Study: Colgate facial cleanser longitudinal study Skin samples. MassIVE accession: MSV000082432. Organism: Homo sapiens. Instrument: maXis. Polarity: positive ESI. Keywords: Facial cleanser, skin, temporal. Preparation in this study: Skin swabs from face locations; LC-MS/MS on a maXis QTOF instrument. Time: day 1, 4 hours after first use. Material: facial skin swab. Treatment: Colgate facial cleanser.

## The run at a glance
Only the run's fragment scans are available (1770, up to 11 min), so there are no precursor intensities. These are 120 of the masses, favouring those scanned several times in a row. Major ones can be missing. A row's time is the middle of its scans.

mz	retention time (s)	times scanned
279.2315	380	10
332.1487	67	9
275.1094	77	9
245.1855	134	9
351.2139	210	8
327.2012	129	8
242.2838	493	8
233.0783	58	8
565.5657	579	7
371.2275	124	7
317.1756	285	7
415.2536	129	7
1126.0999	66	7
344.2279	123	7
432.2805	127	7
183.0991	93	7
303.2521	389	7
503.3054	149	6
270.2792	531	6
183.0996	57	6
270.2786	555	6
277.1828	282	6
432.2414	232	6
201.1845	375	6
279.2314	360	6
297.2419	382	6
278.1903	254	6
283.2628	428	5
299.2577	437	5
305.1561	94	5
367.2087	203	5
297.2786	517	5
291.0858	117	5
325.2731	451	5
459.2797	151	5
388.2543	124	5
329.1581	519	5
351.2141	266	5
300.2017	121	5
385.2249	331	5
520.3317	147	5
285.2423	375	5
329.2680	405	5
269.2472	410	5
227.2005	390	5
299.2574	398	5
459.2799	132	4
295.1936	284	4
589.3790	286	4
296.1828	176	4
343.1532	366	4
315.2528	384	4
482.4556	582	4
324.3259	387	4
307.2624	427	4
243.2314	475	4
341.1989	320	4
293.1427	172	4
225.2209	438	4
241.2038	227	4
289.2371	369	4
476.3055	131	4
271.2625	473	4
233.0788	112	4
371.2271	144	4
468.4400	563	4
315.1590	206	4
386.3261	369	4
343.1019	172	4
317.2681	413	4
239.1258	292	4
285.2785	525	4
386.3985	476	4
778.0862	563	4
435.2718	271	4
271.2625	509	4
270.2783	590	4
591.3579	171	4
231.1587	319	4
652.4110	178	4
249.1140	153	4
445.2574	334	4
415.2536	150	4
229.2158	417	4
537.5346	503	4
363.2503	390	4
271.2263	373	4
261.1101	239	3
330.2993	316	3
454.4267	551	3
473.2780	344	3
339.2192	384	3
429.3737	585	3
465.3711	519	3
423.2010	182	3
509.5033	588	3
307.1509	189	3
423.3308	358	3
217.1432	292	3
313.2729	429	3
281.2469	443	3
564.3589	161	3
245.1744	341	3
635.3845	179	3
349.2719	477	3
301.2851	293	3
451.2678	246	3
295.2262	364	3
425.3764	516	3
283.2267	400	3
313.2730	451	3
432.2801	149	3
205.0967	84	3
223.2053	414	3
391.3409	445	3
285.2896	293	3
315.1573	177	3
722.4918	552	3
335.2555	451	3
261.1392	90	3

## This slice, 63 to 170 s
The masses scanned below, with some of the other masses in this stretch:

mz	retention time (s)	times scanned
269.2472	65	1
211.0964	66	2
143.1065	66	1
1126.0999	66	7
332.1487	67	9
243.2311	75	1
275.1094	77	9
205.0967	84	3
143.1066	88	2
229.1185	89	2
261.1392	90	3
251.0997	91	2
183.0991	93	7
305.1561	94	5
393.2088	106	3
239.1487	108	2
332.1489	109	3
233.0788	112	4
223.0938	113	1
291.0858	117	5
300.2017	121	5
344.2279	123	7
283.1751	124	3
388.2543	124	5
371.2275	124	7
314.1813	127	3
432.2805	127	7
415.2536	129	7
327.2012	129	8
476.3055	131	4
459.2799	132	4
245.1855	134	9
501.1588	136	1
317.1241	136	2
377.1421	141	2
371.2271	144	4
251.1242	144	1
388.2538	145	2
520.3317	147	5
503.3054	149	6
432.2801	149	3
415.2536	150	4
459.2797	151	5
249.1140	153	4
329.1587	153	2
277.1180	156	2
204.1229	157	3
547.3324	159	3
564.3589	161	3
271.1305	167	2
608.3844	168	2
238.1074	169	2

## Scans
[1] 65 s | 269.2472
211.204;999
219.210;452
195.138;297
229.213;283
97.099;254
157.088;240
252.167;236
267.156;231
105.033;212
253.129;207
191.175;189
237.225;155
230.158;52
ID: Ion formula probably C17H33O2+.

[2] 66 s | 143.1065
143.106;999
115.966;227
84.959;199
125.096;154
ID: Ion C8H15O2+, likely [M+H]+ of C8H14O2; structure open.

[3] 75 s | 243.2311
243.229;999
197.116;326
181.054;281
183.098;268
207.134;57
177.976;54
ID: Ion formula probably C15H31O2+. A better scan would help confirm this.

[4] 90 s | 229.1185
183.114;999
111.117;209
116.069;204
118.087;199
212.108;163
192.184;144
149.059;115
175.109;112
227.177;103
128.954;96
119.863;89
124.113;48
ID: Mass differences fit CH2O2 to 183.114. Small ions: 118.087 C5H12NO2+, 111.117 C8H15+.

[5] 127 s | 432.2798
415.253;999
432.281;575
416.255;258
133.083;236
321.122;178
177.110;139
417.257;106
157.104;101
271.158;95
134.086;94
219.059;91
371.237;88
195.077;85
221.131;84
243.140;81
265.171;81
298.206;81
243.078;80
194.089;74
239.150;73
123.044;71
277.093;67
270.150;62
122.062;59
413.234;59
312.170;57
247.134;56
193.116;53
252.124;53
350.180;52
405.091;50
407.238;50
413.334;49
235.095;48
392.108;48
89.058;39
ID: The ion is C18H42NO10+. This ion alone may not settle the call. (p = 0.91).
Peaks:
123.044: C7H7O2+
177.110: C8H17O4+
221.131: C17H17+
235.095: C13H15O4+
239.150: C10H23O6+
415.253: C18H39O10+
432.281: C18H42NO10+ precursor

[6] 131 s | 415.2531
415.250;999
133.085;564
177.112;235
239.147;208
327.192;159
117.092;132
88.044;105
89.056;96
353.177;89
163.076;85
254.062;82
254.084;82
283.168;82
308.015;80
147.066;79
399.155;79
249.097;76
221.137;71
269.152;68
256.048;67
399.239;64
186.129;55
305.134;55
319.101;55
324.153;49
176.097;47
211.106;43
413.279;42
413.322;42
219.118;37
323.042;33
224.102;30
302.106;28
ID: The ion is C18H39O10+. May be an in-source fragment. (p = 0.98).
Peaks:
117.092: C6H13O2+
133.085: C6H13O3+
147.066: C6H11O4+
163.076: C10H11O2+
177.112: C8H17O4+
219.118: C17H15+
221.137: C10H21O5+
239.147: C10H23O6+
415.250: C18H39O10+ precursor

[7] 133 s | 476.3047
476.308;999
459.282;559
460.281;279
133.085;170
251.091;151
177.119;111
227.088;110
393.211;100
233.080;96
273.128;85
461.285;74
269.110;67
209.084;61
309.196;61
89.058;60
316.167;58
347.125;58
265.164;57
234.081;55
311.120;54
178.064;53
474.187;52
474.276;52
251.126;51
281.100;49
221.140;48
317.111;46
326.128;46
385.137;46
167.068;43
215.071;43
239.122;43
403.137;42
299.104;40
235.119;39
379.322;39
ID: Ion formula probably C20H46NO11+. A better scan would help confirm this.

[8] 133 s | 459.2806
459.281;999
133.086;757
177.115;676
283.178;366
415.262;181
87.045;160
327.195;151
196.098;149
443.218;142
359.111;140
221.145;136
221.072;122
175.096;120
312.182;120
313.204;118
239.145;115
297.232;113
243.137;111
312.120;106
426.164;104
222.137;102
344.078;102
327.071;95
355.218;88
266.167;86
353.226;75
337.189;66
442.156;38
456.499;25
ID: Likely decaethylene glycol, OCCOCCOCCOCCOCCOCCOCCOCCOCCOCCO (C20H42O11, [M+H]+). Some main peaks are unassigned, so the spectrum may be mixed.

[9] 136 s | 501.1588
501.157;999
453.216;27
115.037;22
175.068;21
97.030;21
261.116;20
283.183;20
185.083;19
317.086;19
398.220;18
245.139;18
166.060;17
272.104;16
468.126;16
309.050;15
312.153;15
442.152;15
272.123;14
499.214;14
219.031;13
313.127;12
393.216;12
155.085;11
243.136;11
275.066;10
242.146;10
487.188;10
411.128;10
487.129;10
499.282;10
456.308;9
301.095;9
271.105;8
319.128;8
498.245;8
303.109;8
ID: Ion formula probably C20H30NaO13+. A better scan would help confirm this.

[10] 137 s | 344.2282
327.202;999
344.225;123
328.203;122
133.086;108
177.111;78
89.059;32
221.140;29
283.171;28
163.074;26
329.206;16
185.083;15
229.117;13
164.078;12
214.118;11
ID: heptaethylene glycol, OCCOCCOCCOCCOCCOCCOCCO; C14H30O8, [M+NH4]+. No standard was run. (p = 0.97). Class: Organooxygen compounds.
Peaks:
133.086: C6H13O3+ from *CCOCCOCCO
177.111: C8H17O4+ from *CCOCCOCCOCCO
327.202: C14H31O8+
344.225: C14H34NO8+ precursor
Structure candidates for C14H30O8 [M+NH4]+, most likely first:
heptaethylene glycol, OCCOCCOCCOCCOCCOCCOCCO, p=97%
none of these, p=3%

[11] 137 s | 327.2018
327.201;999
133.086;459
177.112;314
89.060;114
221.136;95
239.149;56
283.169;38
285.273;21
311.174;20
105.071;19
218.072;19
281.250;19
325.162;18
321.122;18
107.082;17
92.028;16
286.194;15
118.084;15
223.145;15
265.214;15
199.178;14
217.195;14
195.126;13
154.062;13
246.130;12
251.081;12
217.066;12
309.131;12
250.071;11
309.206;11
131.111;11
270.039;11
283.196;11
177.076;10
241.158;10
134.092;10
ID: heptaethylene glycol, OCCOCCOCCOCCOCCOCCOCCO; C14H30O8, [M+H]+. No standard was run. (p = 0.91). Class: Organooxygen compounds.
Peaks:
89.060: C4H9O2+ from *CCOCCO
105.071: C8H9+
133.086: C6H13O3+ from *CCOCCOCCO
177.112: C8H17O4+ from *CCOCCOCCOCCO
221.136: C10H21O5+ from *CCOCCOCCOCCOCCO
239.149: C10H23O6+ from *OCCOCCOCCOCCOCCO
327.201: C14H31O8+ precursor
Structure candidates for C14H30O8 [M+H]+, most likely first:
heptaethylene glycol, OCCOCCOCCOCCOCCOCCOCCO, p=91%
none of these, p=9%

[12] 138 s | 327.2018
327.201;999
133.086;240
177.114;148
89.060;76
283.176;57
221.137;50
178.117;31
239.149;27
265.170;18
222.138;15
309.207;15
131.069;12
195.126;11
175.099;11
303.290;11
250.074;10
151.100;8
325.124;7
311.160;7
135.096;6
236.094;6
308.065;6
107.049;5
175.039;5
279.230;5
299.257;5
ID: [M+H]+ of C14H30O8; best candidate, uncertain: heptaethylene glycol, OCCOCCOCCOCCOCCOCCOCCO. (p = 0.57). Class: Organooxygen compounds. A better scan would help confirm this.
Peaks:
89.060: C4H9O2+
131.069: C6H11O3+
133.086: C6H13O3+
221.137: C10H21O5+
239.149: C10H23O6+
283.176: C12H27O7+
327.201: C14H31O8+ precursor
Structure candidates for C14H30O8 [M+H]+, most likely first:
heptaethylene glycol, OCCOCCOCCOCCOCCOCCOCCO, p=57%
none of these, p=43%

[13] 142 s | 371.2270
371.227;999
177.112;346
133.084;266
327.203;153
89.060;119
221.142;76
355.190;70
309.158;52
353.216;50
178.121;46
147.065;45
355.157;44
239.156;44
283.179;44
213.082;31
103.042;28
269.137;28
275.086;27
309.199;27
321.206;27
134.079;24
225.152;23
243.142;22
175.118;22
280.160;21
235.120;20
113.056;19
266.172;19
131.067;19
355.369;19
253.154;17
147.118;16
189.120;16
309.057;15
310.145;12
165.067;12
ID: The ion is C16H35O9+. (p = 0.98).
Peaks:
89.060: C4H9O2+
133.084: C6H13O3+
147.065: C6H11O4+
177.112: C8H17O4+
269.137: C14H21O5+
327.203: C14H31O8+
353.216: C16H33O8+
371.227: C16H35O9+ precursor

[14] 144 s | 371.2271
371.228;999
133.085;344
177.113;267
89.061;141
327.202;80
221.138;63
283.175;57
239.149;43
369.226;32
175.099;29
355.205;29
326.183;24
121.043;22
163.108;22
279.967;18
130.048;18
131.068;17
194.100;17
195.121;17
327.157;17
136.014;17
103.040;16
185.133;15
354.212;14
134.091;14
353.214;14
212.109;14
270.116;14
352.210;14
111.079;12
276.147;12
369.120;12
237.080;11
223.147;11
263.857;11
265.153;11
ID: The ion is C16H35O9+. (p = 1.00). Class: Organooxygen compounds.
Peaks:
89.061: C4H9O2+
133.085: C6H13O3+
177.113: C8H17O4+
185.133: C14H17+
195.121: C8H19O5+
221.138: C10H21O5+
239.149: C10H23O6+
283.175: C12H27O7+
327.202: C14H31O8+
353.214: C16H33O8+
371.228: C16H35O9+ precursor

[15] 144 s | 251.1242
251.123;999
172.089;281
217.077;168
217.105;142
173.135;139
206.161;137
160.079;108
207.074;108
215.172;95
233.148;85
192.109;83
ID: Ion formula probably C12H20NaO4+. A better scan would help confirm this.

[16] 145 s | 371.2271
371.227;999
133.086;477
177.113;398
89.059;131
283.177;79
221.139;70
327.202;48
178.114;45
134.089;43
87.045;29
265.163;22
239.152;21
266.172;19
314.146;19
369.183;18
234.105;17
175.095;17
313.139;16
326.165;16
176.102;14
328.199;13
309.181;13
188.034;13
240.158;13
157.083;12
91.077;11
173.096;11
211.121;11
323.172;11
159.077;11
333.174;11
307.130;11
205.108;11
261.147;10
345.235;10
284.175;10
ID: The ion is C16H35O9+. (p = 1.00). Class: Organooxygen compounds.
Peaks:
87.045: C4H7O2+
89.059: C4H9O2+
133.086: C6H13O3+
177.113: C8H17O4+
221.139: C10H21O5+
265.163: C12H25O6+
327.202: C14H31O8+
371.227: C16H35O9+ precursor

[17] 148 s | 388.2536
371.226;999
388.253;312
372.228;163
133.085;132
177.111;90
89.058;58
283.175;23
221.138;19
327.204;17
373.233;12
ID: Likely Octaethylene glycol, OCCOCCOCCOCCOCCOCCOCCOCCO (C16H34O9, [M+NH4]+). (p = 0.89). Class: Organooxygen compounds.
Peaks:
89.058: C4H9O2+ from *CCOCCO
133.085: C6H13O3+ from *CCOCCOCCO
177.111: C8H17O4+ from *CCOCCOCCOCCO
371.226: C16H35O9+
388.253: C16H38NO9+ precursor
Structure candidates for C16H34O9 [M+NH4]+, most likely first:
Octaethylene glycol, OCCOCCOCCOCCOCCOCCOCCOCCO, p=89%
none of these, p=11%

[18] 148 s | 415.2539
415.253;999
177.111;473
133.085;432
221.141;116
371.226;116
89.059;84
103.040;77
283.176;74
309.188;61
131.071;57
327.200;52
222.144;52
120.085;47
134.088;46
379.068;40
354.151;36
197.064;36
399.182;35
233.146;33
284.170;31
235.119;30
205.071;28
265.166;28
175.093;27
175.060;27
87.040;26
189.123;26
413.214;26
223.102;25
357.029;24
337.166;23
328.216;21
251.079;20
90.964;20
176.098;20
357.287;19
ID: Level 3: C18H38O10 | [M+H]+ | Nonaethylene glycol or isomer | OCCOCCOCCOCCOCCOCCOCCOCCOCCO. Belongs to Organic oxygen compounds / Organooxygen compounds.
Peaks:
89.059: C4H9O2+
131.071: C6H11O3+
133.085: C6H13O3+
177.111: C8H17O4+
265.166: C12H25O6+
283.176: C12H27O7+
309.188: C14H29O7+
327.200: C14H31O8+
371.226: C16H35O9+
415.253: C18H39O10+ precursor

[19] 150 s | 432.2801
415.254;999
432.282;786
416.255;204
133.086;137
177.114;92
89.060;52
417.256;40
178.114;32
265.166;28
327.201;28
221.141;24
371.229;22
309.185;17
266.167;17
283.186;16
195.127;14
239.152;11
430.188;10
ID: Elutes with scan 18, and together they fit one molecule, C18H38O10, as [M+H]+ there and [M+NH4]+ here. Likely Nonaethylene glycol, OCCOCCOCCOCCOCCOCCOCCOCCOCCO (C18H38O10, [M+NH4]+). (p = 0.87). Class: Organooxygen compounds.
Peaks:
89.060: C4H9O2+ from *CCOCCO
133.086: C6H13O3+ from *CCOCCOCCO
415.254: C18H39O10+
432.282: C18H42NO10+ precursor
Structure candidates for C18H38O10 [M+NH4]+, most likely first:
Nonaethylene glycol, OCCOCCOCCOCCOCCOCCOCCOCCOCCO, p=87%
none of these, p=13%

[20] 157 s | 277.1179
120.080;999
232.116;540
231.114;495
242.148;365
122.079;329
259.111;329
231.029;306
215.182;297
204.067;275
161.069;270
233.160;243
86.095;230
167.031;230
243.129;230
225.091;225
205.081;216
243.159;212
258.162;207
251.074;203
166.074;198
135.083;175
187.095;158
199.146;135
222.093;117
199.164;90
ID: Mass differences fit H2S to 243.129, CH2O2 to 231.114. Small ions: 86.095 C5H12N+.

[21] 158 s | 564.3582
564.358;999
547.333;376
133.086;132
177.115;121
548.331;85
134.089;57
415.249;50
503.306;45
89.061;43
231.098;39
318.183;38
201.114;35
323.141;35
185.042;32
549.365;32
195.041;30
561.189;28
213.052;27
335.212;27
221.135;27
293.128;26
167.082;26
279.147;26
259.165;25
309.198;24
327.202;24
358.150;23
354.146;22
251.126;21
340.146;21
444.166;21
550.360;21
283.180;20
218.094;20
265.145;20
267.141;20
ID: Ion formula probably C24H54NO13+. (p = 0.83).
Peaks:
89.061: C4H9O2+
133.086: C6H13O3+
251.126: C14H19O4+
265.145: C15H21O4+
267.141: C11H23O7+
327.202: C14H31O8+
415.249: C18H39O10+
503.306: C22H47O12+
547.333: C24H51O13+
564.358: C24H54NO13+ precursor

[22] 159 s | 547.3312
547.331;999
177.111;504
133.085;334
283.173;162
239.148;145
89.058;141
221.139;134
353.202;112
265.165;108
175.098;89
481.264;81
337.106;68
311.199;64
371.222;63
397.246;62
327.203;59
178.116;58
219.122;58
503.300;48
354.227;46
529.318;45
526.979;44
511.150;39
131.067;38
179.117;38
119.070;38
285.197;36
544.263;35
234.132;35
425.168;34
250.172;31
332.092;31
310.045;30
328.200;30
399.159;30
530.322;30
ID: Likely dodecaethylene glycol, OCCOCCOCCOCCOCCOCCOCCOCCOCCOCCOCCOCCO (C24H50O13, [M+H]+). (p = 0.75).
Peaks:
119.070: C5H11O3+ from *COCCOCCO
133.085: C6H13O3+ from *CCOCCOCCO
177.111: C8H17O4+ from *CCOCCOCCOCCO
219.122: C10H19O5+
221.139: C10H21O5+ from *CCOCCOCCOCCOCCO
239.148: C10H23O6+ from *OCCOCCOCCOCCOCCO
265.165: C12H25O6+ from *CCOCCOCCOCCOCCOCCO
283.173: C12H27O7+ from *OCCOCCOCCOCCOCCOCCO
327.203: C14H31O8+ from *OCCOCCOCCOCCOCCOCCOCCO
481.264: C22H41O11+
529.318: C24H49O12+
547.331: C24H51O13+ precursor
Structure candidates for C24H50O13 [M+H]+, most likely first:
dodecaethylene glycol, OCCOCCOCCOCCOCCOCCOCCOCCOCCOCCOCCOCCO, p=75%
none of these, p=25%

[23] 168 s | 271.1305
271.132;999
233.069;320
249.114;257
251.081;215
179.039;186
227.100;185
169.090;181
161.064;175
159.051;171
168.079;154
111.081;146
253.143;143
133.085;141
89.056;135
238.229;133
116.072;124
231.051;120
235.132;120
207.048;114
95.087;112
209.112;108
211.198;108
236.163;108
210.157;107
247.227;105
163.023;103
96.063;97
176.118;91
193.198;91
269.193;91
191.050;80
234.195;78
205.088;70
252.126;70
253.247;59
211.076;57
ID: Small ions: 116.072 C5H10NO2+, 111.081 C7H11O+.

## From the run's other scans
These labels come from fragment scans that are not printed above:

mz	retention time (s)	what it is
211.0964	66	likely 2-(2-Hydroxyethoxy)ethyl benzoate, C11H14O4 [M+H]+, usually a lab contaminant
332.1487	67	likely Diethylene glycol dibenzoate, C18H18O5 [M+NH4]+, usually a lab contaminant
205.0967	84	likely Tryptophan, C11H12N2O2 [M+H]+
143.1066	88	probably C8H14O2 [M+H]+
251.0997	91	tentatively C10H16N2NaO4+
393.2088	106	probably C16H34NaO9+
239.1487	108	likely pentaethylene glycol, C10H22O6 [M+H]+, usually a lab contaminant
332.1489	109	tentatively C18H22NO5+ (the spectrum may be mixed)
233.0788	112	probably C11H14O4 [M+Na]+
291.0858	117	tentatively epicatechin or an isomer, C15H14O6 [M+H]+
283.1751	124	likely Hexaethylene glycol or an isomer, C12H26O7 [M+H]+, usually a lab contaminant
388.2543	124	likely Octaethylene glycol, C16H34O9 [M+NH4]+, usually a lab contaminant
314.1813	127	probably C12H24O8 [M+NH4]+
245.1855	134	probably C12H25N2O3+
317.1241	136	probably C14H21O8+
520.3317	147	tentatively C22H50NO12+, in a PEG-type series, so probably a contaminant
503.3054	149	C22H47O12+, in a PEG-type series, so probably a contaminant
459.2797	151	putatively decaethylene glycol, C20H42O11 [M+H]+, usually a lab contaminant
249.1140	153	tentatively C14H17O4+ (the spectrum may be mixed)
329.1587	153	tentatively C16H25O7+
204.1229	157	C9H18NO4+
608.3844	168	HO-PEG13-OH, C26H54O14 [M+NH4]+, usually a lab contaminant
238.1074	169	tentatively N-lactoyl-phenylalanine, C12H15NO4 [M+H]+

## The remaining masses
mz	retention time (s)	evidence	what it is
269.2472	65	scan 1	tentatively C17H33O2+
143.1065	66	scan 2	probably C8H14O2 [M+H]+
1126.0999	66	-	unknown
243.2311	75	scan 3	tentatively C15H31O2+
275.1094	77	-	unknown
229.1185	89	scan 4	unknown
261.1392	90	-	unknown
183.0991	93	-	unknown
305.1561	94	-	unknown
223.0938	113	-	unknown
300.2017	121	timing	probably [M+NH4]+ of the molecule that gives 283.1751 (likely Hexaethylene glycol or an isomer), usually a lab contaminant
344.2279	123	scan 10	heptaethylene glycol, C14H30O8 [M+NH4]+, usually a lab contaminant
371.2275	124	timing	probably [M+H]+ of the molecule that gives 388.2543 (likely Octaethylene glycol), usually a lab contaminant
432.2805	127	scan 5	probably C18H42NO10+, in a PEG-type series, so probably a contaminant
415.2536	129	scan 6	C18H39O10+, in a PEG-type series, so probably a contaminant
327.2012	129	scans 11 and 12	heptaethylene glycol, C14H30O8 [M+H]+, usually a lab contaminant
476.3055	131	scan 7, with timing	probably [M+NH4]+ of the molecule that gives 459.2799 (likely decaethylene glycol), usually a lab contaminant
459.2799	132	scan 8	likely decaethylene glycol, C20H42O11 [M+H]+ (the spectrum may be mixed), usually a lab contaminant
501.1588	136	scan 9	tentatively C20H30NaO13+
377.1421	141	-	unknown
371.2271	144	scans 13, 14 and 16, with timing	probably [M+H]+ of the molecule that gives 388.2538 (likely Octaethylene glycol), usually a lab contaminant
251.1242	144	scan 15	tentatively C12H20NaO4+
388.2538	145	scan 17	likely Octaethylene glycol, C16H34O9 [M+NH4]+, usually a lab contaminant
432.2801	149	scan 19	likely Nonaethylene glycol, C18H38O10 [M+NH4]+, usually a lab contaminant
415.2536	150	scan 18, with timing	probably [M+H]+ of the molecule that gives 432.2801 (likely Nonaethylene glycol), usually a lab contaminant
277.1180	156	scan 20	unknown
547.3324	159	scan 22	likely dodecaethylene glycol, C24H50O13 [M+H]+, usually a lab contaminant
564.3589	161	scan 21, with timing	probably [M+NH4]+ of the molecule that gives 547.3324 (likely dodecaethylene glycol), usually a lab contaminant
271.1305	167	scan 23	unknown

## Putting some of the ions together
- At 124 s, 2 masses probably come from one molecule, likely Hexaethylene glycol or an isomer (C12H26O7), usually a lab contaminant: 283.1751 [M+H]+ and 300.2017 [M+NH4]+.
- At 124 s, 2 masses probably come from one molecule, likely Octaethylene glycol (C16H34O9), usually a lab contaminant: 388.2543 [M+NH4]+ and 371.2275 [M+H]+.
- At 132 s, 2 masses probably come from one molecule, likely decaethylene glycol (C20H42O11), usually a lab contaminant: 459.2799 [M+H]+ and 476.3055 [M+NH4]+.
- At 145 s, 2 masses probably come from one molecule, likely Octaethylene glycol (C16H34O9), usually a lab contaminant: 388.2538 [M+NH4]+ and 371.2271 [M+H]+.
- At 149 s, 2 masses probably come from one molecule, likely Nonaethylene glycol (C18H38O10), usually a lab contaminant: 432.2801 [M+NH4]+ and 415.2536 [M+H]+.
- At 159 s, 2 masses probably come from one molecule, likely dodecaethylene glycol (C24H50O13), usually a lab contaminant: 547.3324 [M+H]+ and 564.3589 [M+NH4]+.